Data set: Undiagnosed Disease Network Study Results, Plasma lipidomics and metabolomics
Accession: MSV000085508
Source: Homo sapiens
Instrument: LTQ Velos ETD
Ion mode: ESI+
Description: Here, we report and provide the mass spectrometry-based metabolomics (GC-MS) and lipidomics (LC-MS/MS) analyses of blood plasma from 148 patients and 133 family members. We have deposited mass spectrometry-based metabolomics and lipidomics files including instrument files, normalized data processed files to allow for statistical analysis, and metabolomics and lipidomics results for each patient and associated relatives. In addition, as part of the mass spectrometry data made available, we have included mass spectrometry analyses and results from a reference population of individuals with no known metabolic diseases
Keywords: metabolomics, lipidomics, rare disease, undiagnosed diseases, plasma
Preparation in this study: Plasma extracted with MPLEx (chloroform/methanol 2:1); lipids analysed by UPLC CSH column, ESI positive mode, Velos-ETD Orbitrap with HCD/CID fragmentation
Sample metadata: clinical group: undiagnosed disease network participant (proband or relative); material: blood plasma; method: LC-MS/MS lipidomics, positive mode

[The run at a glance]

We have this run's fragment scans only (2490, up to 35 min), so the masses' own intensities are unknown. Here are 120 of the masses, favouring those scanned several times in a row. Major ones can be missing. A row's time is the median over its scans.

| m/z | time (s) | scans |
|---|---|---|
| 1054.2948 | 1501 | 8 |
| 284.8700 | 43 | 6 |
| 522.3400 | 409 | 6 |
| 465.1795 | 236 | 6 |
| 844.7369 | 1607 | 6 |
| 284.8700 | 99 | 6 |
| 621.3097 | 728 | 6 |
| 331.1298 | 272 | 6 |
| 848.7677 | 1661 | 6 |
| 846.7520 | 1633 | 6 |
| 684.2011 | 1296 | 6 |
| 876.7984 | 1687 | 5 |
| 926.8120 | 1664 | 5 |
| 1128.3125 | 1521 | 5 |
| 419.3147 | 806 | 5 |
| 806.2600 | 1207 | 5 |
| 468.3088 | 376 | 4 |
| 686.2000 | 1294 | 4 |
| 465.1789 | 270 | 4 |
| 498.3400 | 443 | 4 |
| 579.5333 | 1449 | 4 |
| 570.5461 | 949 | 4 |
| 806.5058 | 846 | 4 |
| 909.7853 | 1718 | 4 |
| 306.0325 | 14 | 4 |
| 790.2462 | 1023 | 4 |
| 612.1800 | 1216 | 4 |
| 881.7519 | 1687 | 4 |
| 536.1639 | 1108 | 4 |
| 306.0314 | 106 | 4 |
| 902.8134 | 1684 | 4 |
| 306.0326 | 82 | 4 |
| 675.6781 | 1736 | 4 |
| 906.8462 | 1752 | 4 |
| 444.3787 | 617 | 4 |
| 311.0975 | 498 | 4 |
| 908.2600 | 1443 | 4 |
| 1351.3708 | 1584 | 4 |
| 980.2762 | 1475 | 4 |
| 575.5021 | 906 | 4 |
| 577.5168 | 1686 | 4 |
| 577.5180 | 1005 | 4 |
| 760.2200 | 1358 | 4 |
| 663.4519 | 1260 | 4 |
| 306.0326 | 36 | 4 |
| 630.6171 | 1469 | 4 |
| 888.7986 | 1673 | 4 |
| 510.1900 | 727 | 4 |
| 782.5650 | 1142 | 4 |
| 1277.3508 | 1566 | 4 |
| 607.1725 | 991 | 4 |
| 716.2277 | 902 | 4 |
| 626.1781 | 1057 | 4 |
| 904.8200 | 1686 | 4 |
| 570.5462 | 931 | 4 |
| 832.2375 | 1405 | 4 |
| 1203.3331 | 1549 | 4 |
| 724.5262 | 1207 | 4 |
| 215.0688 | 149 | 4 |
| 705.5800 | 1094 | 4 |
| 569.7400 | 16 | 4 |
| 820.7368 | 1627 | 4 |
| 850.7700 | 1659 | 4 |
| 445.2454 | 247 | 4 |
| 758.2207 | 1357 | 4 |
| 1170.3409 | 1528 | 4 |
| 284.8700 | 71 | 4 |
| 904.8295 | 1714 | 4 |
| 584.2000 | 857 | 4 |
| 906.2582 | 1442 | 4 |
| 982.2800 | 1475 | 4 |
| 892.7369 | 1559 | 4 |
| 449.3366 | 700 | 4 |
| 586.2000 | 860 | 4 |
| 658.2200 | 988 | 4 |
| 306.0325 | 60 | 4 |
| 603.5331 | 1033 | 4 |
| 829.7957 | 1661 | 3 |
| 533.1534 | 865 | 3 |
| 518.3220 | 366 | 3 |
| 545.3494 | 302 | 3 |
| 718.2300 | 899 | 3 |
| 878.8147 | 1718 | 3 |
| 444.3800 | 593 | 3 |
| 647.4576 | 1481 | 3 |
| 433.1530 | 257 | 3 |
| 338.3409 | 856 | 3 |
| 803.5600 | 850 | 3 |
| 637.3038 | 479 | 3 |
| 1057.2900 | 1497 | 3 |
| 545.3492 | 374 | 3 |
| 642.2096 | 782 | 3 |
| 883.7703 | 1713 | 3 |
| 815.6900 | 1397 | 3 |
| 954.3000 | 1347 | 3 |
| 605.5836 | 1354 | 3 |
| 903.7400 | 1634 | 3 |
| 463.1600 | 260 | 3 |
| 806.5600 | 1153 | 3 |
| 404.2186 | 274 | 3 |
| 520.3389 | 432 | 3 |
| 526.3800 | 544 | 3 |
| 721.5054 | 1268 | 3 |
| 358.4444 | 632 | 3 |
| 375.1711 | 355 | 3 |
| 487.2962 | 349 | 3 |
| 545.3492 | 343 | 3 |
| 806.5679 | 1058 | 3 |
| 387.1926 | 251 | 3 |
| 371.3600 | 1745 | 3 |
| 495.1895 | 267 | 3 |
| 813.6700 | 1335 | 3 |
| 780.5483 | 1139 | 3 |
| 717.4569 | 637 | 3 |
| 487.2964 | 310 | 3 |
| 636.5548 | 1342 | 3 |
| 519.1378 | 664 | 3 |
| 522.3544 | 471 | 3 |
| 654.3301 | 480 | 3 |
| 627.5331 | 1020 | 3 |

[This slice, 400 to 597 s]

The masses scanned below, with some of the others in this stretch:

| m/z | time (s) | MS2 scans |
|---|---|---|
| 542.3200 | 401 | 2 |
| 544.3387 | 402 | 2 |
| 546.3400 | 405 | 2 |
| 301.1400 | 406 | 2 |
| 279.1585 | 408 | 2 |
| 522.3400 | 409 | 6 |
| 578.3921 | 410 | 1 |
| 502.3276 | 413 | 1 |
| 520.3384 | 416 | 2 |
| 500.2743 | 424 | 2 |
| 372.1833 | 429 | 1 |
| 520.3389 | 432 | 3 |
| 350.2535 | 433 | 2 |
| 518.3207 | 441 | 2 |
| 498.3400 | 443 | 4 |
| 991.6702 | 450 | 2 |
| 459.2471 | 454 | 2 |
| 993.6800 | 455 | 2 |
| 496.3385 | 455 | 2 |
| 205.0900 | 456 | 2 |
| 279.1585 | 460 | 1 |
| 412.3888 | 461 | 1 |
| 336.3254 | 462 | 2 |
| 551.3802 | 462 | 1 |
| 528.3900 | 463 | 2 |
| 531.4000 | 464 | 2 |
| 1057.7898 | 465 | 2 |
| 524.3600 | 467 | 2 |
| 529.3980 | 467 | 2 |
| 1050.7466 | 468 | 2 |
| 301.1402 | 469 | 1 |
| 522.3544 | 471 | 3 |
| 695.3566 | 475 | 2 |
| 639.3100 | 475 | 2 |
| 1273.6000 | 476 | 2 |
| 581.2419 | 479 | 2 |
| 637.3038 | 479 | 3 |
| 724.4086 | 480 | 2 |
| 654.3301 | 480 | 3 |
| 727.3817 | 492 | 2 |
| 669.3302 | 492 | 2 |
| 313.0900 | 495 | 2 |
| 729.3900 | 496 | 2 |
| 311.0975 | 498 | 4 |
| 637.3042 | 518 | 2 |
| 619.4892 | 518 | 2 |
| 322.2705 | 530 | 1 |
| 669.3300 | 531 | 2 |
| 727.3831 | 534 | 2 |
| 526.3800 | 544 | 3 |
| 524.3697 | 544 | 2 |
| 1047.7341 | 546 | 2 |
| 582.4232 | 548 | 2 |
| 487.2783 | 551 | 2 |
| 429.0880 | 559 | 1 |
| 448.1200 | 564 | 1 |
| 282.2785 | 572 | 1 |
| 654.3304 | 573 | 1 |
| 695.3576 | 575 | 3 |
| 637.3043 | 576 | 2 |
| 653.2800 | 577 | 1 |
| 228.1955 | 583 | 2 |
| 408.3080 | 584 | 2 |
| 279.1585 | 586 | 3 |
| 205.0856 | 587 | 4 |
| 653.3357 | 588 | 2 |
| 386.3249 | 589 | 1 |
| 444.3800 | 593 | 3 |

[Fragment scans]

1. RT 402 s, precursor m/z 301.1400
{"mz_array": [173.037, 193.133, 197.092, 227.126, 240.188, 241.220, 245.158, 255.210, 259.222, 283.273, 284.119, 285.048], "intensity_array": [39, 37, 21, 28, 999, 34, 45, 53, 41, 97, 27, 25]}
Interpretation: The ion is C16H22NaO4+. Another ion of the same compound would help confirm this. Some main peaks are unassigned, so the spectrum may be mixed.

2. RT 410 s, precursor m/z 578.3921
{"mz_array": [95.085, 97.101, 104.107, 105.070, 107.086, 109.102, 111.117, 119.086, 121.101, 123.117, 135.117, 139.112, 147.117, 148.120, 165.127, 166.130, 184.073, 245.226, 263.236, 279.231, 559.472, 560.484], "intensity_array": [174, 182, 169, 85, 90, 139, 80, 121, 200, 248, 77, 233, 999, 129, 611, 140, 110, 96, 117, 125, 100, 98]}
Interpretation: By mass alone: 165.127 C11H17O+, 147.117 C11H15+, 139.112 C9H15O+, 135.117 C10H15+, 123.117 C9H15+, 121.101 C9H13+, 119.086 C9H11+, 111.117 C8H15+, 109.102 C8H13+, 107.086 C8H11+, 105.070 C8H9+, 104.107 C5H14NO+, 97.101 C7H13+, 95.085 C7H11+. Commonly read as 104.107 (choline), though other structures fit.

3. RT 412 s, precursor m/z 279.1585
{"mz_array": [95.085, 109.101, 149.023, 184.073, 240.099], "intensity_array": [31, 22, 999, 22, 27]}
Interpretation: Tentatively Dibutyl phthalate, CCCCOC(=O)c1ccccc1C(=O)OCCCC or a related isomer (C16H22O4, [M+H]+). Estimated probability 0.52. Likely class: Benzene and substituted derivatives.
Fragment ions: 149.023 C8H5O3+ (loss of C8H18O)

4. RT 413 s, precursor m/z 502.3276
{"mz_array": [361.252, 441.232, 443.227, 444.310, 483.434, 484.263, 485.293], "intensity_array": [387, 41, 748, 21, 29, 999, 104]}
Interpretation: Best ion formula, uncertain: C26H49NO6P+. This scan alone may not settle the call. Some main peaks are unassigned, so the spectrum may be mixed.

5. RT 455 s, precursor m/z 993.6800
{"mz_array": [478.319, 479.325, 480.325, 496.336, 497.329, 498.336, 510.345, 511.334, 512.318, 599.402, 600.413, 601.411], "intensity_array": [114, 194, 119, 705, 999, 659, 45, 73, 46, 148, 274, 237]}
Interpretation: Best ion formula, uncertain: C48H101N2O14P2+. The selected precursor is its M+2 isotope peak. Estimated probability 0.65.

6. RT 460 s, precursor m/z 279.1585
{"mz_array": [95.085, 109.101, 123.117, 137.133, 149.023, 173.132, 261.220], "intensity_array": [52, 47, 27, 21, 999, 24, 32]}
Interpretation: Tentatively Dibutyl phthalate, CCCCOC(=O)c1ccccc1C(=O)OCCCC or a related isomer (C16H22O4, [M+H]+). Estimated probability 0.51. Likely class: Benzene and substituted derivatives.
Fragment ions: 149.023 C8H5O3+ (loss of C8H18O); 109.101 C8H13+ (loss of C8H10O4); 95.085 C7H11+ (loss of C9H12O4)

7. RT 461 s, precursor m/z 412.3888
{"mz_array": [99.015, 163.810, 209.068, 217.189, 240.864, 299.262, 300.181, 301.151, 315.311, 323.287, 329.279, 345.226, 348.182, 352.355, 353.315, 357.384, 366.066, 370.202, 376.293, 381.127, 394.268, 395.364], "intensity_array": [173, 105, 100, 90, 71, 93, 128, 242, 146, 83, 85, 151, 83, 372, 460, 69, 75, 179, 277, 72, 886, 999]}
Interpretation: Best ion formula, uncertain: C24H50N3O2+.

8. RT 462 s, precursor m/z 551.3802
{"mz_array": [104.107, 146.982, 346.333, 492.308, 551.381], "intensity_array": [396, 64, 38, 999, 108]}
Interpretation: Neutral losses: C3H9N to 492.308. By mass alone: 104.107 C5H14NO+. Commonly read as 104.107 (choline), though other structures fit.

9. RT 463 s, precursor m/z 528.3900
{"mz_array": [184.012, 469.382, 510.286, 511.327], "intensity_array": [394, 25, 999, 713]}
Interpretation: Best ion formula, uncertain: C29H54NO7+. This scan alone may not settle the call. Some main peaks are unassigned, so the spectrum may be mixed.

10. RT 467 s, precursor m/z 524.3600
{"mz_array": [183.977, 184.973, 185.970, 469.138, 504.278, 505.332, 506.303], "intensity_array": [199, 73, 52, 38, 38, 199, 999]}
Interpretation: Best ion formula, uncertain: C26H53NO7P+. The selected precursor is its M+2 isotope peak.

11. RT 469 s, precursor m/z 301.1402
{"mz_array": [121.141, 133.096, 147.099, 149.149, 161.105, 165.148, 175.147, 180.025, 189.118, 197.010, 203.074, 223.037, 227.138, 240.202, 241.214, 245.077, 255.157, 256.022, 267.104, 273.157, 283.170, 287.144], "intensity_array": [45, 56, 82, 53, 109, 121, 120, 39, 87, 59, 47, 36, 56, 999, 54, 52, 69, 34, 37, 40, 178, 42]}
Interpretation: The ion is C16H22NaO4+. Another ion of the same compound would help confirm this. Some main peaks are unassigned, so the spectrum may be mixed.

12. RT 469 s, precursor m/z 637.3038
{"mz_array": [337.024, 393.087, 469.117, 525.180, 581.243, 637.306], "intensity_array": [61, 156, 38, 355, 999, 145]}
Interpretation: Best ion formula, uncertain: C33H51O8P2+. Another ion of the same compound would help confirm this. Estimated probability 0.63.
Fragment ions: 637.306 C33H51O8P2+ (precursor); 581.243 C29H43O8P2+ (loss of C4H8); 525.180 C25H35O8P2+ (loss of C8H16); 393.087 C15H23O8P2+; 337.024 C11H15O8P2+

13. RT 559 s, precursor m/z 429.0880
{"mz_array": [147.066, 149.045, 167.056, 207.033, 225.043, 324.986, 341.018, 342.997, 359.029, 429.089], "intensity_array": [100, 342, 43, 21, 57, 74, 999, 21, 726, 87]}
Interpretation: Likely siloxane background ion. Estimated probability 0.95.

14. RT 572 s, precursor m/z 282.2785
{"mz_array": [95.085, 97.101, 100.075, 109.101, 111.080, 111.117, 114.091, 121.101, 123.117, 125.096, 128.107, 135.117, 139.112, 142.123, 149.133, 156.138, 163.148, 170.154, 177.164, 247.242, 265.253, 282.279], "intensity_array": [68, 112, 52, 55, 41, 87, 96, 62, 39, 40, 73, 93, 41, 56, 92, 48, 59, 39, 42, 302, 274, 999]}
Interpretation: A weak lead: FA 18:1 amide, C18H35NO, [M+H]+. Estimated probability 0.50.
Fragment ions: 282.279 C18H36NO+ (precursor); 265.253 C18H33O+ (loss of NH3); 247.242 C18H31+ (loss of H2O + NH3); 170.154 C10H20NO+ (loss of C8H16); 156.138 C9H18NO+ (loss of C9H18); 149.133 C11H17+; 142.123 C8H16NO+ (loss of C10H20); 139.112 C9H15O+ (loss of C9H21N); 135.117 C10H15+; 128.107 C7H14NO+ (loss of C11H22); 125.096 C8H13O+ (loss of C10H23N); 123.117 C9H15+ (loss of C9H21NO); 121.101 C9H13+; 114.091 C6H12NO+ (loss of C12H24); 111.117 C8H15+ (loss of C10H21NO); 111.080 C7H11O+ (loss of C11H25N); 109.101 C8H13+ (loss of C10H23NO); 100.075 C5H10NO+ (loss of C13H26); 97.101 C7H13+ (loss of C11H23NO); 95.085 C7H11+ (loss of C11H25NO)

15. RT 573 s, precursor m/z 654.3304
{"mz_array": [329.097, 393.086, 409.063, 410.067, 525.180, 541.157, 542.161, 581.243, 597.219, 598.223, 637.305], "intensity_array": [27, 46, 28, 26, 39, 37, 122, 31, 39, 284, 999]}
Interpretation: Best ion formula, uncertain: C33H54NO8P2+. This spectrum alone may not be enough to confirm it. Estimated probability 0.69.
Fragment ions: 637.305 C33H51O8P2+ (loss of NH3); 393.086 C15H23O8P2+
Structure candidates for C33H50O8P2 [M+NH4]+, most likely first: CC(C)(C)c1ccc(OP2(=O)OCC3(CO2)COP(=O)(Oc2ccc(C(C)(C)C)cc2C(C)(C)C)OC3)c(C(C)(C)C)c1 34%; something else 66%

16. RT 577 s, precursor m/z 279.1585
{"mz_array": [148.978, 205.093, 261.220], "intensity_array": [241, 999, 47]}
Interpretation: Best ion formula, uncertain: C16H23O4+. Some main peaks are unassigned, so the spectrum may be mixed.

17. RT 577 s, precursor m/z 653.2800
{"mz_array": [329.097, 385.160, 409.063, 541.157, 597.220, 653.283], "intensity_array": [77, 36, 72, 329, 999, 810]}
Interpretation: Neutral losses: C4H8 to 597.220. Formula candidates: C29H49O14S+, score 0.09.

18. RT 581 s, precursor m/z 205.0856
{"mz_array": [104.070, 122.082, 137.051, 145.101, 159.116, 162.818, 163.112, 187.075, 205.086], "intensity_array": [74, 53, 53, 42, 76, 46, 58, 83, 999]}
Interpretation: Best ion formula, uncertain: C12H13O3+.

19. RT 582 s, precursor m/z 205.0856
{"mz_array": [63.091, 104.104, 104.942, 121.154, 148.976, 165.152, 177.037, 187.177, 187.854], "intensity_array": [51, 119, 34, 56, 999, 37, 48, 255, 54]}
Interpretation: Best ion formula, uncertain: C12H13O3+. This scan alone may not settle the call. Some main peaks are unassigned, so the spectrum may be mixed.

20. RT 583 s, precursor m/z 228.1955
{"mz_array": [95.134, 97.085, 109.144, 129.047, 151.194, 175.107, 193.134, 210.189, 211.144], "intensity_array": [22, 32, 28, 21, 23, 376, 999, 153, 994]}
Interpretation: The ion is C13H26NO2+. This scan alone may not settle the call. Some main peaks are unassigned, so the spectrum may be mixed.

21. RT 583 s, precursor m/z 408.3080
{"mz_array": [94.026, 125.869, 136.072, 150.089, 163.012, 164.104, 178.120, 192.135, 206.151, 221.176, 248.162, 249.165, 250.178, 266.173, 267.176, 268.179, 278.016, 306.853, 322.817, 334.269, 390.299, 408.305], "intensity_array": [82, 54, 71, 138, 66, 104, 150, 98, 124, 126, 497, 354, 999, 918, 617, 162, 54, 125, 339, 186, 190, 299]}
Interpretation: Best ion formula, uncertain: C22H43NNaO4+. Another ion of the same compound would help confirm this. Estimated probability 0.72.
Fragment ions: 408.305 C22H43NNaO4+ (precursor); 390.299 C22H41NNaO3+ (loss of H2O); 266.173 C13H25NNaO3+ (loss of C9H18O); 250.178 C13H25NNaO2+ (loss of C9H18O2); 248.162 C13H23NNaO2+ (loss of C9H20O2); 221.176 C14H23NO+•; 206.151 C11H21NNaO+; 192.135 C10H19NNaO+; 178.120 C9H17NNaO+; 164.104 C8H15NNaO+; 150.089 C7H13NNaO+; 136.072 C6H11NNaO+; 94.026 C3H5NNaO+

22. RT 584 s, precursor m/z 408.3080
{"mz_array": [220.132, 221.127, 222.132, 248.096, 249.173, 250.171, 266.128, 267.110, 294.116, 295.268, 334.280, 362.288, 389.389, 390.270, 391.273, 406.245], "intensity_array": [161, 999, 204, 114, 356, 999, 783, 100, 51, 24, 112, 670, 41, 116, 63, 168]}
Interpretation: Best ion formula, uncertain: C22H43NNaO4+. Another ion of the same compound would help confirm this. Some main peaks are unassigned, so the spectrum may be mixed.

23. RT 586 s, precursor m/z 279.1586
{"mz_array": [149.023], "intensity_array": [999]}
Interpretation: Tentatively Dibutyl phthalate, CCCCOC(=O)c1ccccc1C(=O)OCCCC or a related isomer (C16H22O4, [M+H]+). Estimated probability 0.52.
Fragment ions: 149.023 C8H5O3+ (loss of C8H18O)

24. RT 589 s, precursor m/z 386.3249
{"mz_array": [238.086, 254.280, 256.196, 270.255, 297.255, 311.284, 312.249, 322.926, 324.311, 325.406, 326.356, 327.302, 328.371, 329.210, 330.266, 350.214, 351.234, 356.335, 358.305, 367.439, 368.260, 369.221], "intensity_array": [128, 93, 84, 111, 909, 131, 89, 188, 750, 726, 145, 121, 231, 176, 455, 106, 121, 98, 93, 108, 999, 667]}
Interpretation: Best ion formula, uncertain: C22H44NO4+. This scan alone may not settle the call.

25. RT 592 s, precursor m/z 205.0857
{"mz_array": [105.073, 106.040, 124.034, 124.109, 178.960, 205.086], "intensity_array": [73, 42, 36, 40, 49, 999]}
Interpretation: Best ion formula, uncertain: C12H13O3+. This scan alone may not settle the call.

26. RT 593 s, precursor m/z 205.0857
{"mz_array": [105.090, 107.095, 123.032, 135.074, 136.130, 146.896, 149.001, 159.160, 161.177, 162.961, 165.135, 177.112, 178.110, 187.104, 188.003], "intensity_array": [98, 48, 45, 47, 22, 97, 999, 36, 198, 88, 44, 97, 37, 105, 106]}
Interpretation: Best ion formula, uncertain: C12H13O3+. This scan alone may not settle the call. Some main peaks are unassigned, so the spectrum may be mixed.

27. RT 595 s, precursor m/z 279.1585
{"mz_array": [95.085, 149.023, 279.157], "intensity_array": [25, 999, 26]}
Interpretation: Tentatively Dibutyl phthalate, CCCCOC(=O)c1ccccc1C(=O)OCCCC or a related isomer (C16H22O4, [M+H]+). Estimated probability 0.52.
Fragment ions: 279.157 C16H23O4+ (precursor); 149.023 C8H5O3+ (loss of C8H18O)

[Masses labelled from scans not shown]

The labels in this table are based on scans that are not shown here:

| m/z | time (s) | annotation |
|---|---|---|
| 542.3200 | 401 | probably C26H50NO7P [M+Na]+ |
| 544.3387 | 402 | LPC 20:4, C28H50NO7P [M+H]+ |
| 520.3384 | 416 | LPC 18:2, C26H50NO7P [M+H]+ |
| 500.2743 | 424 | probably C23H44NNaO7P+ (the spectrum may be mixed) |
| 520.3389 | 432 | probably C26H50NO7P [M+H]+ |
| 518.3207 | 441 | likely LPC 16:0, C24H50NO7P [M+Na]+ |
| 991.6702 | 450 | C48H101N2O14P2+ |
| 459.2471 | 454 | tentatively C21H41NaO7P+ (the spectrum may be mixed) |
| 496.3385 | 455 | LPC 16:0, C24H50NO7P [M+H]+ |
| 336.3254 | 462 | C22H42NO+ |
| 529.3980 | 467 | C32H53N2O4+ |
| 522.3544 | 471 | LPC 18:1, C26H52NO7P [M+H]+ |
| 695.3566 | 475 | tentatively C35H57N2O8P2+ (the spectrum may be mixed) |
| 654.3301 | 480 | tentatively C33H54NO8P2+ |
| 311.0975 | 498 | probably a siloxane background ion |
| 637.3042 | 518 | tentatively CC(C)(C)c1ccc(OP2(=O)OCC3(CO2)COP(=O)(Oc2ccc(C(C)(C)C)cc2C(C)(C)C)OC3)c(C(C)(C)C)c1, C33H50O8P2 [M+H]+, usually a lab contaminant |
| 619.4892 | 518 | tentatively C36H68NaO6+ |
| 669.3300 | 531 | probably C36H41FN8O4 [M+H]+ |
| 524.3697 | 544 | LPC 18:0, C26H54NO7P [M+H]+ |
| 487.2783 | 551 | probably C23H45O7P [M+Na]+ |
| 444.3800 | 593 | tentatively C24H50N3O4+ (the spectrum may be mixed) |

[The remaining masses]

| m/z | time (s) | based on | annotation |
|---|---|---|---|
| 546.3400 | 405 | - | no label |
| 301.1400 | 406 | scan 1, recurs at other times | probably C16H22NaO4+ (the spectrum may be mixed) (perhaps background, or a peak's tail) |
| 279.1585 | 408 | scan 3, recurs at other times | tentatively Dibutyl phthalate or an isomer, C16H22O4 [M+H]+, usually a lab contaminant (perhaps background, or a peak's tail) |
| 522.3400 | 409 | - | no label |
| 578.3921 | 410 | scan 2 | no label |
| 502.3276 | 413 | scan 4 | tentatively C26H49NO6P+ (the spectrum may be mixed) |
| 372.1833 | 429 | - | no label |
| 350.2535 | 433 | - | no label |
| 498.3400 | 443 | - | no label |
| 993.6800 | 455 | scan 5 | perhaps an isotope peak of C48H101N2O14P2+ |
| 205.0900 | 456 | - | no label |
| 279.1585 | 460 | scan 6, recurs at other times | tentatively Dibutyl phthalate or an isomer, C16H22O4 [M+H]+, usually a lab contaminant (perhaps background, or a peak's tail) |
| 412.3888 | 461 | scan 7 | tentatively C24H50N3O2+ |
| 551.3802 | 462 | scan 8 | no label |
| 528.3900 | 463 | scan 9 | tentatively C29H54NO7+ (the spectrum may be mixed) |
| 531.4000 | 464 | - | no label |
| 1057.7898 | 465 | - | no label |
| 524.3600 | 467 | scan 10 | perhaps an isotope peak of C26H53NO7P+ |
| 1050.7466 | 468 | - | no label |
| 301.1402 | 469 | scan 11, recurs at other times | probably C16H22NaO4+ (the spectrum may be mixed) (perhaps background, or a peak's tail) |
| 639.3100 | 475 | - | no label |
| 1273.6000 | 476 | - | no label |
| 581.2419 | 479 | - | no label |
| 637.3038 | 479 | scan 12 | tentatively C33H51O8P2+ |
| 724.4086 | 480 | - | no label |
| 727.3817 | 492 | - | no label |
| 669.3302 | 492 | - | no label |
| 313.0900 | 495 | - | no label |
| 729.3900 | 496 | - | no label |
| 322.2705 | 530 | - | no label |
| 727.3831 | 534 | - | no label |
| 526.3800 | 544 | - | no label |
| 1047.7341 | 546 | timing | probably [2M+H]+ of the molecule that gives 524.3697 (LPC 18:0) |
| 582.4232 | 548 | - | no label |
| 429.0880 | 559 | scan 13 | probably a siloxane background ion |
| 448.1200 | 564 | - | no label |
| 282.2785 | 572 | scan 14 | tentatively FA 18:1 amide, C18H35NO [M+H]+, usually a lab contaminant |
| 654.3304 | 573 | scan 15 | tentatively C33H54NO8P2+ |
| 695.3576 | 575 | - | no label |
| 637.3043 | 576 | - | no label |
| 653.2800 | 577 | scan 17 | no label |
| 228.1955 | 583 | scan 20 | probably C13H26NO2+ (the spectrum may be mixed) |
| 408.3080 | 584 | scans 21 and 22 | tentatively C22H43NNaO4+ |
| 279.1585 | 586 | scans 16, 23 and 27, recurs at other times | tentatively Dibutyl phthalate or an isomer, C16H22O4 [M+H]+, usually a lab contaminant (perhaps background, or a peak's tail) |
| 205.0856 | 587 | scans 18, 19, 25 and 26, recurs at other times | tentatively C12H13O3+ (perhaps background, or a peak's tail) |
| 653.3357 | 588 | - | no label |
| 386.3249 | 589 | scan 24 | tentatively C22H44NO4+ |

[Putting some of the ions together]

- At 544 s, 2 masses probably come from one molecule, LPC 18:0 (C26H54NO7P): 524.3697 [M+H]+ and 1047.7341 [2M+H]+.